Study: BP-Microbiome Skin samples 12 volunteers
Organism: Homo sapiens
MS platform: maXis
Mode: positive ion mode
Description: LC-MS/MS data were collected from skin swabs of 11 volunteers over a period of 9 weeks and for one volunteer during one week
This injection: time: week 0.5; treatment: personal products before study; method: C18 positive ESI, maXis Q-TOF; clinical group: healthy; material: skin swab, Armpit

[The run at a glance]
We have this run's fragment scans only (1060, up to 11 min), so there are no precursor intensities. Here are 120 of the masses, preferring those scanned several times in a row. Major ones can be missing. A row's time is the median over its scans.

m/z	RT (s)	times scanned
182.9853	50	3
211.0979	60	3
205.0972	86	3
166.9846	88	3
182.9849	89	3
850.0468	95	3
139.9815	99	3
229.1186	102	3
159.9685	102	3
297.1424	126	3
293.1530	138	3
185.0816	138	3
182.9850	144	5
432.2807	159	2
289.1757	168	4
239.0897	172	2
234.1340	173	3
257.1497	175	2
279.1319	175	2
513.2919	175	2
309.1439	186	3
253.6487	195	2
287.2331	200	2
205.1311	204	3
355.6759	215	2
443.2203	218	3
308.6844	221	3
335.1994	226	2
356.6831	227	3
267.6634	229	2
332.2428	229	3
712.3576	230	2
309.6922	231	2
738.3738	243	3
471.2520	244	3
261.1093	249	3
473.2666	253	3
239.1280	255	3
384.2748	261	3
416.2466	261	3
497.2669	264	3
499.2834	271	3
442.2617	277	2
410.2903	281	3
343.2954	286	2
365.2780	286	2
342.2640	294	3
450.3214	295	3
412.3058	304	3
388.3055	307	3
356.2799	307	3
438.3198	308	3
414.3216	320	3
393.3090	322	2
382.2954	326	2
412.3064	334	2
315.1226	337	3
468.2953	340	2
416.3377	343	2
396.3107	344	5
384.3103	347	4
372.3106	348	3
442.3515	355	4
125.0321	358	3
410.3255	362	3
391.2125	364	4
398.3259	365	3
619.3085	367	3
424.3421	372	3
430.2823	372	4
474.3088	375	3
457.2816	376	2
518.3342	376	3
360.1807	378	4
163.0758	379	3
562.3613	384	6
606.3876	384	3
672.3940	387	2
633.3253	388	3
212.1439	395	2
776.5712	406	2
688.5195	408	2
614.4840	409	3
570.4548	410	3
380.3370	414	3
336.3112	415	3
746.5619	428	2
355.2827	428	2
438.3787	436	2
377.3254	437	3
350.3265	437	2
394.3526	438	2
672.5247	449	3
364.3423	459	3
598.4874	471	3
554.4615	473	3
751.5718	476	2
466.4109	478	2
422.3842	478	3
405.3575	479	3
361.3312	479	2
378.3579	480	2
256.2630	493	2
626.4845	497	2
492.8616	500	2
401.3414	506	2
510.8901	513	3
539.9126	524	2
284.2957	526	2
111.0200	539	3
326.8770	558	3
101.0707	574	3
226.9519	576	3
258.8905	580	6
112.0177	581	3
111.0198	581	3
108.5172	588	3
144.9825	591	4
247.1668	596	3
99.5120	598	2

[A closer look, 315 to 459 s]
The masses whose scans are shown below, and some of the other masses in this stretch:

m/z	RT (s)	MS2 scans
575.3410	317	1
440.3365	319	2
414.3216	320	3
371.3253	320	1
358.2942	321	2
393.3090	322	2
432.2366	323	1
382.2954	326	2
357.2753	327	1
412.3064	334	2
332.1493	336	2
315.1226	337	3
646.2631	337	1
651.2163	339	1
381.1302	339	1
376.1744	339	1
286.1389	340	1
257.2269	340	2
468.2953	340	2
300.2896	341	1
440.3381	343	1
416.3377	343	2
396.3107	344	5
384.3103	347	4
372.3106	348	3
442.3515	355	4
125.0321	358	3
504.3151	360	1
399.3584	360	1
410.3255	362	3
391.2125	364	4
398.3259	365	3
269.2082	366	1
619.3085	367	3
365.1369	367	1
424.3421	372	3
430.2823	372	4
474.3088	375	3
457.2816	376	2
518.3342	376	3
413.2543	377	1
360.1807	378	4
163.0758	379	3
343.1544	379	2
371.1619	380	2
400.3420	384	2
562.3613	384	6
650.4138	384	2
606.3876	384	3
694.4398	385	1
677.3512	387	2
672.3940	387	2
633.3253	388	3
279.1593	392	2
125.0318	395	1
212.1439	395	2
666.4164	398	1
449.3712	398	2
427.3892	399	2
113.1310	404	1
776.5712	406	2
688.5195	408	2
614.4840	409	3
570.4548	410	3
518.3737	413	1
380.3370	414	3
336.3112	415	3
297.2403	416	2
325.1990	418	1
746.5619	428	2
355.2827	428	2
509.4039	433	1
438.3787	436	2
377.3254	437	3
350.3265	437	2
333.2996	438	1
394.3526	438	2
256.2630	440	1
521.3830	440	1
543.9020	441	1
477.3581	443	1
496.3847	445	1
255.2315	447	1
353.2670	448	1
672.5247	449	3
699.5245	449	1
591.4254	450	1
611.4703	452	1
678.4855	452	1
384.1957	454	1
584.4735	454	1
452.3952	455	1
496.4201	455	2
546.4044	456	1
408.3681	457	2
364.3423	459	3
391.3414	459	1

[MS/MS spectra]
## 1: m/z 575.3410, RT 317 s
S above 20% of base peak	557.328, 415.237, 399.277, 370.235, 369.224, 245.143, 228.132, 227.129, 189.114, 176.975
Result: Ion formula C29H51O11+; adduct and structure open. This scan alone may not settle the call. Much of the strong signal is not assigned to this ion.

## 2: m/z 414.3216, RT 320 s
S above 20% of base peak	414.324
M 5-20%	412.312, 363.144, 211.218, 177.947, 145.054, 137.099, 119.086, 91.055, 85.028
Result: Low-mass fragments fit 119.086 C9H11+, 91.055 C7H7+. Commonly read as 91.055 (benzyl or tropylium), though other structures fit. No formula scored well. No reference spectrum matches.

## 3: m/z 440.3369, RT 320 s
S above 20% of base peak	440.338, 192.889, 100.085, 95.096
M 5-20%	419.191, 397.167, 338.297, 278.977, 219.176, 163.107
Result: Low-mass fragments fit 163.107 C6H15N2O3+. No formula scored well. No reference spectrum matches.

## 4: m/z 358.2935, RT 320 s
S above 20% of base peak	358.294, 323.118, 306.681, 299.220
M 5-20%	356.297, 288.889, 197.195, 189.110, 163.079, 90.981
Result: Ion formula probably C20H40NO4+. This scan alone may not settle the call. Much of the strong signal is not assigned to this ion.

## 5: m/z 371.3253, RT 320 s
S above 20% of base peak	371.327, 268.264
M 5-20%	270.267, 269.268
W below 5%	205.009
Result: Ion formula probably C21H43N2O3+. This scan alone may not settle the call. Estimated probability 0.82.
Peak assignments:
268.264 C17H34NO+
371.327 precursor

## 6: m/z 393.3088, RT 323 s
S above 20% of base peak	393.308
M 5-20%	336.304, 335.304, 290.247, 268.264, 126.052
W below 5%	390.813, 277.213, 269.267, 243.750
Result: [M+Na]+ of C21H42N2O3; a weak lead is Myristamidopropyl betaine, CCCCCCCCCCCCCC(=O)NCCC[N+](C)(C)CC(=O)[O-] or something close to it. Estimated probability 0.57.
Candidates for C21H42N2O3 [M+Na]+, with the chance of each:
Myristamidopropyl betaine, CCCCCCCCCCCCCC(=O)NCCC[N+](C)(C)CC(=O)[O-] (0.43)
something else (0.57)
Peak assignments:
126.052 C4H9NNaO2+
268.264 C17H34NO+
277.213 C16H30NaO2+
393.308 precursor

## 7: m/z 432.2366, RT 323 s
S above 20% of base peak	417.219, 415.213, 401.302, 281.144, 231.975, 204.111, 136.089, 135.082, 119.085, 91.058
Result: Ion formula C24H34NO6+; adduct and structure open. This scan alone may not settle the call. Much of the strong signal is not assigned to this ion.

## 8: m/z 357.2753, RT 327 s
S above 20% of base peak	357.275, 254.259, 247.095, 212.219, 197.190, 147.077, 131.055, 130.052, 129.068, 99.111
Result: Ion formula C19H37N2O4+; adduct and structure open. This scan alone may not settle the call. Much of the strong signal is not assigned to this ion.

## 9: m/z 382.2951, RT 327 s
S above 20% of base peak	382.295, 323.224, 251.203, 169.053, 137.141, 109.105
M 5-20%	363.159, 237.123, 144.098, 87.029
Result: Ion formula probably C22H40NO4+.

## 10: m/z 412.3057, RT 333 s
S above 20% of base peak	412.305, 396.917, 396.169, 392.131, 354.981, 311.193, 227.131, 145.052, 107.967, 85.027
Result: No formula scored well. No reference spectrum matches.

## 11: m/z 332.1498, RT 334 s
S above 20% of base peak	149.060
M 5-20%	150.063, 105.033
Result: Likely Diethylene glycol dibenzoate, O=C(OCCOCCOC(=O)c1ccccc1)c1ccccc1 (C18H18O5, [M+NH4]+). This scan alone may not settle the call. Estimated probability 0.73.
Candidates for C18H18O5 [M+NH4]+, with the chance of each:
Diethylene glycol dibenzoate, O=C(OCCOCCOC(=O)c1ccccc1)c1ccccc1 (0.73)
something else (0.27)
Peak assignments:
105.033 C7H5O+ benzoyl
149.060 C9H9O2+

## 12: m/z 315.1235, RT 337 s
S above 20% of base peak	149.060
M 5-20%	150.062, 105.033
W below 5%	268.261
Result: Likely Diethylene glycol dibenzoate, O=C(OCCOCCOC(=O)c1ccccc1)c1ccccc1 (C18H18O5, [M+H]+). This scan alone may not settle the call. Estimated probability 0.87.
Candidates for C18H18O5 [M+H]+, with the chance of each:
Diethylene glycol dibenzoate, O=C(OCCOCCOC(=O)c1ccccc1)c1ccccc1 (0.87)
something else (0.13)
Peak assignments:
105.033 C7H5O+ benzoyl
149.060 C9H9O2+

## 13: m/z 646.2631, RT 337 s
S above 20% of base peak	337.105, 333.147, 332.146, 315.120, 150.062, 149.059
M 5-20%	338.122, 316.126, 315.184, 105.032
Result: Appears at about the same time as scan 12, and together they fit one molecule, C18H18O5, as [M+H]+ there and [2M+NH4]+ here. Likely Diethylene glycol dibenzoate, O=C(OCCOCCOC(=O)c1ccccc1)c1ccccc1 (C18H18O5, [2M+NH4]+). This ion alone may not settle the call. Estimated probability 0.75.
Peak assignments:
105.032 C7H5O+ benzoyl
149.059 C9H9O2+
315.120 C18H19O5+
316.126 C10H22NO10+
333.147 C22H21O3+
337.105 C20H17O5+
338.122 C16H20NO7+

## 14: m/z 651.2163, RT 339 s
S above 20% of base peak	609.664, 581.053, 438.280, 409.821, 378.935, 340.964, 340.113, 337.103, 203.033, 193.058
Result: Elutes with scan 12, and the two masses fit one molecule, C18H18O5, as [M+H]+ there and [2M+Na]+ here. So this ion is probably C36H36NaO10+.

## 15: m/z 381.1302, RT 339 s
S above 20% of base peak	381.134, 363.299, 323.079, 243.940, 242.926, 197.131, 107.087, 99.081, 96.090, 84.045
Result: Ion formula probably C20H22NaO6+. This ion alone may not settle the call. Much of the strong signal is not assigned to this ion.

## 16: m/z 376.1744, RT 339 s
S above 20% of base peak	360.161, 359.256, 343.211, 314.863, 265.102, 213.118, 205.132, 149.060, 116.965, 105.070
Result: Ion formula probably C20H26NO6+. This scan alone may not settle the call. Much of the strong signal is not assigned to this ion.

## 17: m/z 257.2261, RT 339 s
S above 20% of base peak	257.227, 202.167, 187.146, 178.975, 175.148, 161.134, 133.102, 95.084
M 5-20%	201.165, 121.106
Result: Low-mass fragments fit 133.102 C10H13+. No formula scored well. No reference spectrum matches.

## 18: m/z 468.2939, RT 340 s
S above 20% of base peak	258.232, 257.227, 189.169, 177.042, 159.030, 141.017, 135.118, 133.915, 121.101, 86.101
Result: Ion formula probably C25H42NO7+. This scan alone may not settle the call. Estimated probability 0.76.
Peak assignments:
121.101 C9H13+
141.017 C6H5O4+
159.030 C6H7O5+
257.227 C19H29+

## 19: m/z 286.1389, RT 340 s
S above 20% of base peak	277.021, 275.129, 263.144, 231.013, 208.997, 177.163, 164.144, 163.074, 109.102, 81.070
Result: Low-mass fragments fit 81.070 C6H9+. No formula scored well. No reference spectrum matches.

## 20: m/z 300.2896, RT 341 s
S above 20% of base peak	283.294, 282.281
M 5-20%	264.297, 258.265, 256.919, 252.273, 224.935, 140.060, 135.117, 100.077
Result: C18H38NO2+; most likely C18H37NO2 as [M+H]+. No structure assigned. Much of the strong signal is not assigned to this ion.

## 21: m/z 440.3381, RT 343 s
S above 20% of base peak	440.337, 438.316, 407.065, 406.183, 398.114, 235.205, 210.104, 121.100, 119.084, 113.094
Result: Ion formula probably C25H46NO5+. Much of the strong signal is not assigned to this ion.

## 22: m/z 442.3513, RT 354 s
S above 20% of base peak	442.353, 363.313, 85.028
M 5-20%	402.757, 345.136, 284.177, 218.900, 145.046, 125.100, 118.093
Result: Level 3: CAR 18:1;O | C25H47NO5 | [M+H]+. The places of the oxygens and of any double bond are not determined.
Peak assignments:
85.028 C4H5O2+
442.353 precursor

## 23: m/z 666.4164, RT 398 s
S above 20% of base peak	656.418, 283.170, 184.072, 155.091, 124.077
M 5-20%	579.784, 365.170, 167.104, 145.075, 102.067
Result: Lipid: PC 28:6 (C36H60NO8P, [M+H]+). Sum composition; the individual chains are not resolved.
Peak assignments:
184.072 C5H15NO4P+
283.170 C19H23O2+
365.170 C16H30O7P+

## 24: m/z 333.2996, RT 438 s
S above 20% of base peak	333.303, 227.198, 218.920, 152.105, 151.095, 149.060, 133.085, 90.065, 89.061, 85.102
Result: Low-mass fragments fit 85.102 C6H13+. Candidate ion formulas, none certain: C19H41O4+, score 0.19. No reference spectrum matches.

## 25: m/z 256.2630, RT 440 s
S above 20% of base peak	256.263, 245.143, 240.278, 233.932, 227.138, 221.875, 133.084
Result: Ion formula probably C16H34NO+. This scan alone may not settle the call.

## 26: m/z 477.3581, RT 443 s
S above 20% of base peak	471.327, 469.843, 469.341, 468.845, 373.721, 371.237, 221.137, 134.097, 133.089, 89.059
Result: Ion formula probably C29H49O5+. This scan alone may not settle the call. Much of the strong signal is not assigned to this ion.

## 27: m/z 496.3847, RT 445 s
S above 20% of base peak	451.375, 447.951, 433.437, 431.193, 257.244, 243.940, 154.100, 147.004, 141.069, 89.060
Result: Low-mass fragments fit 89.060 C4H9O2+. Commonly read as 89.060 (polyethylene glycol unit), though other structures fit. No formula scored well. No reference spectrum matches.

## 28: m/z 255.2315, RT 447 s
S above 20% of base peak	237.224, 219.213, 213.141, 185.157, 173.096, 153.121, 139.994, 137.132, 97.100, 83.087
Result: Ion formula C16H31O2+; adduct and structure open. Much of the strong signal is not assigned to this ion.

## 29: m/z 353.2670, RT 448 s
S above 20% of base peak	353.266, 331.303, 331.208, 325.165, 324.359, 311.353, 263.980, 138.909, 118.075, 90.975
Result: Ion formula C19H38NaO4+; adduct and structure open. This ion alone may not settle the call. Much of the strong signal is not assigned to this ion.

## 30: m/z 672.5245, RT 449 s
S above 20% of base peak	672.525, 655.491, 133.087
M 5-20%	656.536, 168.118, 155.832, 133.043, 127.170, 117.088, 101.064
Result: Ion formula probably C34H74NO11+. This scan alone may not settle the call.

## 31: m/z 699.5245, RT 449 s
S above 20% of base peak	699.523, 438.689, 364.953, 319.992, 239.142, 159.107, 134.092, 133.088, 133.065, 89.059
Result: Ion formula probably C36H75O12+. This ion alone may not settle the call. Much of the strong signal is not assigned to this ion.

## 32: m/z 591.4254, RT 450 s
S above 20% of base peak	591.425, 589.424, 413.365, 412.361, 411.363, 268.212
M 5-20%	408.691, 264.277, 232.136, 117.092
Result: Ion formula probably C35H59O7+. Much of the strong signal is not assigned to this ion.

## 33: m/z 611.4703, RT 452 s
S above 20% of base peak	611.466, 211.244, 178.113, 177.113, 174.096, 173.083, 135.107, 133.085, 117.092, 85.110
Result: Ion formula probably C32H67O10+. This scan alone may not settle the call. Much of the strong signal is not assigned to this ion.

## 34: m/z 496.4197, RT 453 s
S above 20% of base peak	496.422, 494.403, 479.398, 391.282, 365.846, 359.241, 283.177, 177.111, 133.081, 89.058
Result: Ion formula probably C26H58NO7+. Much of the strong signal is not assigned to this ion.

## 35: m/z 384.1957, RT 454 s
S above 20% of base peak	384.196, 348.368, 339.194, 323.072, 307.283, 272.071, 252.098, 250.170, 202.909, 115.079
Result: Ion formula C24H27NNaO2+; adduct and structure open. This ion alone may not settle the call.

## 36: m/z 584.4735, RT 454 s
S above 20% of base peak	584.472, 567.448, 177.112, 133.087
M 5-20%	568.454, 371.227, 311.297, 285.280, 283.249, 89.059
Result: Ion formula probably C30H66NO9+. Estimated probability 0.74.
Peak assignments:
89.059 C4H9O2+
133.087 C6H13O3+
177.112 C8H17O4+
285.280 C18H37O2+
311.297 C20H39O2+
371.227 C16H35O9+
567.448 C30H63O9+ (NH3 lost)
584.472 precursor

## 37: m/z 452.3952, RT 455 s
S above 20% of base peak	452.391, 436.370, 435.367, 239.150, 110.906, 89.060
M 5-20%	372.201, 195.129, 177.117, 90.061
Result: Ion formula probably C24H54NO6+.

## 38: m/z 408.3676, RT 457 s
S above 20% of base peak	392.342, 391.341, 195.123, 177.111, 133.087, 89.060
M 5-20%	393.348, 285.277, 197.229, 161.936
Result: C22H50NO5+; most likely C22H46O5 as [M+NH4]+. No structure assigned. This scan alone may not settle the call. Estimated probability 0.70.
Candidates for C22H46O5 [M+NH4]+, with the chance of each:
2-[2-[2-(2-tetradecoxyethoxy)ethoxy]ethoxy]ethanol, CCCCCCCCCCCCCCOCCOCCOCCOCCO (0.24)
something else (0.76)
Peak assignments:
195.123 C8H19O5+
391.341 C22H47O5+ (NH3 lost)

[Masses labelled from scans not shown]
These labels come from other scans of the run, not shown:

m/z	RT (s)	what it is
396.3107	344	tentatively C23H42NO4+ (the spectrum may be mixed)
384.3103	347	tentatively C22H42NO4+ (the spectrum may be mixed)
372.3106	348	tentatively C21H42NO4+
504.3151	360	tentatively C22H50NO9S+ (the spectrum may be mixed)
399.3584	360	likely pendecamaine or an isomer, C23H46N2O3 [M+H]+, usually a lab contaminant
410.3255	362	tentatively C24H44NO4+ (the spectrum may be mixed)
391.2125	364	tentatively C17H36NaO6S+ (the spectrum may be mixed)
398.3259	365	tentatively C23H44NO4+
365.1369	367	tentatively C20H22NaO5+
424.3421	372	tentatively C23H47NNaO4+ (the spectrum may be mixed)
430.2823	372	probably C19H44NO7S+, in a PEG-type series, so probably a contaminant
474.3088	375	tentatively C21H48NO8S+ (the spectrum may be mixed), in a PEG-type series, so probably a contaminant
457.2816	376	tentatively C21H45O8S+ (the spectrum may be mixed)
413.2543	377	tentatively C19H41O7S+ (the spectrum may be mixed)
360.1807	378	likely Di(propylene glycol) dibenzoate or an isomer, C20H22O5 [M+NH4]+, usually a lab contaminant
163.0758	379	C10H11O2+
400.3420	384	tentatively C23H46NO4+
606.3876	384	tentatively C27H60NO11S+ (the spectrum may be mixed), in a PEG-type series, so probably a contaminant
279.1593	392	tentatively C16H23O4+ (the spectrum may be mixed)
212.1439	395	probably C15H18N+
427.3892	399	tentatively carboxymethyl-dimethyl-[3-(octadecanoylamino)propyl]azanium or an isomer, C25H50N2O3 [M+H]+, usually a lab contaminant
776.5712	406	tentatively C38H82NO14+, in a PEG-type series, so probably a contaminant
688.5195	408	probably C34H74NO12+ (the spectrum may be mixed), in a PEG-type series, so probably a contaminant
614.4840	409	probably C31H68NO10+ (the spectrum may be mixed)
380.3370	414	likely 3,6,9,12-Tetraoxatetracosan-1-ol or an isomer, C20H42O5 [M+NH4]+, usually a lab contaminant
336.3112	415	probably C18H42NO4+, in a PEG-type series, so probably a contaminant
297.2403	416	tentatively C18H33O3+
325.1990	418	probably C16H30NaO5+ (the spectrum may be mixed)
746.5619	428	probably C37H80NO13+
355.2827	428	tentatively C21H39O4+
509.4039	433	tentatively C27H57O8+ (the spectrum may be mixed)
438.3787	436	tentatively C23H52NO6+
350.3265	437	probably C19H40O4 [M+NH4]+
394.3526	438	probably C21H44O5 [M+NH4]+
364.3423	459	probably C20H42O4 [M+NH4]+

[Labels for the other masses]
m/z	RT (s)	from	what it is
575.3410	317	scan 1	probably C29H51O11+ (the spectrum may be mixed)
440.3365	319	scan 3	unassigned
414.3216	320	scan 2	unassigned
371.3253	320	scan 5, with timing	probably [M+H]+ of the molecule that gives 393.3090 (tentatively Myristamidopropyl betaine or an isomer), usually a lab contaminant
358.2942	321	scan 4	tentatively C20H40NO4+ (the spectrum may be mixed)
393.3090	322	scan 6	tentatively Myristamidopropyl betaine or an isomer, C21H42N2O3 [M+Na]+, usually a lab contaminant
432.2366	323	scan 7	probably C24H34NO6+ (the spectrum may be mixed)
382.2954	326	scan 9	tentatively C22H40NO4+
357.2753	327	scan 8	probably C19H37N2O4+ (the spectrum may be mixed)
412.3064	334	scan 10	unassigned
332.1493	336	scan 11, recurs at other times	likely Diethylene glycol dibenzoate, C18H18O5 [M+NH4]+, usually a lab contaminant (perhaps background, or a peak's tail)
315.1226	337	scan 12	likely Diethylene glycol dibenzoate, C18H18O5 [M+H]+, usually a lab contaminant
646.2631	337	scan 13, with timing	probably [2M+NH4]+ of the molecule that gives 315.1226 (likely Diethylene glycol dibenzoate), usually a lab contaminant
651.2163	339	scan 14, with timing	probably [2M+Na]+ of the molecule that gives 315.1226 (likely Diethylene glycol dibenzoate), usually a lab contaminant
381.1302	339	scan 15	tentatively C20H22NaO6+ (the spectrum may be mixed)
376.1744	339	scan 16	tentatively C20H26NO6+ (the spectrum may be mixed)
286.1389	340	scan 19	unassigned
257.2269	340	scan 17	unassigned
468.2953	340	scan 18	tentatively C25H42NO7+
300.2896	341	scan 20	probably C18H37NO2 [M+H]+ (the spectrum may be mixed)
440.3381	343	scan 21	tentatively C25H46NO5+ (the spectrum may be mixed)
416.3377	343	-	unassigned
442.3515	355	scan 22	CAR 18:1;O, C25H47NO5 [M+H]+
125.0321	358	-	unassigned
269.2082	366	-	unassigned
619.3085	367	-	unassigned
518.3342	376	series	likely a PEG-type polymer or detergent, in a series with steps of C2H4O
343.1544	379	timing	probably [M+H]+ of the molecule that gives 360.1807 (likely Di(propylene glycol) dibenzoate or an isomer), usually a lab contaminant
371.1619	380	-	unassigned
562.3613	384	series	likely a PEG-type polymer or detergent, in a series with steps of C2H4O
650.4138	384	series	likely a PEG-type polymer or detergent, in a series with steps of C2H4O
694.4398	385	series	likely a PEG-type polymer or detergent, in a series with steps of C2H4O
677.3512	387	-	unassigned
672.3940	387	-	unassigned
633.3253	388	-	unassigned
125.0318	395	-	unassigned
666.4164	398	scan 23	PC 28:6, C36H60NO8P [M+H]+
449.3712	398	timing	probably [M+Na]+ of the molecule that gives 427.3892 (C25H50N2O3), usually a lab contaminant
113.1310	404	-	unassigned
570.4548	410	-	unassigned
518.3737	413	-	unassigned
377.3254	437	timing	probably [M+H]+ of the molecule that gives 394.3526 (C21H44O5)
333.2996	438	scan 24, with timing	probably [M+H]+ of the molecule that gives 350.3265 (C19H40O4)
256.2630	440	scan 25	tentatively C16H34NO+
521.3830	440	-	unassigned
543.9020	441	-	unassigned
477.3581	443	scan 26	tentatively C29H49O5+ (the spectrum may be mixed)
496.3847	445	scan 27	unassigned
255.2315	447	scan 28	probably C16H31O2+ (the spectrum may be mixed)
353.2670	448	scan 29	probably C19H38NaO4+ (the spectrum may be mixed)
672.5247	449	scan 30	tentatively C34H74NO11+
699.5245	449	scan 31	tentatively C36H75O12+ (the spectrum may be mixed)
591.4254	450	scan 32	tentatively C35H59O7+ (the spectrum may be mixed)
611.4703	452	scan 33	tentatively C32H67O10+ (the spectrum may be mixed)
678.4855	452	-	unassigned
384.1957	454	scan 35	probably C24H27NNaO2+
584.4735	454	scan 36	tentatively C30H66NO9+
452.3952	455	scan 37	tentatively C24H54NO6+
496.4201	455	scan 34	tentatively C26H58NO7+ (the spectrum may be mixed)
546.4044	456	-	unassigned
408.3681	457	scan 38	probably C22H46O5 [M+NH4]+
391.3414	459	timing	probably [M+H]+ of the molecule that gives 408.3681 (C22H46O5)

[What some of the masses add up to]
- At 322 s, 2 masses probably come from one molecule, tentatively Myristamidopropyl betaine or an isomer (C21H42N2O3), usually a lab contaminant: 393.3090 [M+Na]+ and 371.3253 [M+H]+.
- At 337 s, 3 masses probably come from one molecule, likely Diethylene glycol dibenzoate (C18H18O5), usually a lab contaminant: 315.1226 [M+H]+, 651.2163 [2M+Na]+ and 646.2631 [2M+NH4]+.
- At 378 s, 2 masses probably come from one molecule, likely Di(propylene glycol) dibenzoate or an isomer (C20H22O5), usually a lab contaminant: 360.1807 [M+NH4]+ and 343.1544 [M+H]+.
- At 399 s, 2 masses probably come from one molecule, tentatively carboxymethyl-dimethyl-[3-(octadecanoylamino)propyl]azanium or an isomer (C25H50N2O3), usually a lab contaminant: 427.3892 [M+H]+ and 449.3712 [M+Na]+.
- At 437 s, 2 masses probably come from one molecule, C19H40O4: 350.3265 [M+NH4]+ and 333.2996 [M+H]+.
- At 438 s, 2 masses probably come from one molecule, C21H44O5: 394.3526 [M+NH4]+ and 377.3254 [M+H]+.
- At 457 s, 2 masses probably come from one molecule, C22H46O5: 408.3681 [M+NH4]+ and 391.3414 [M+H]+.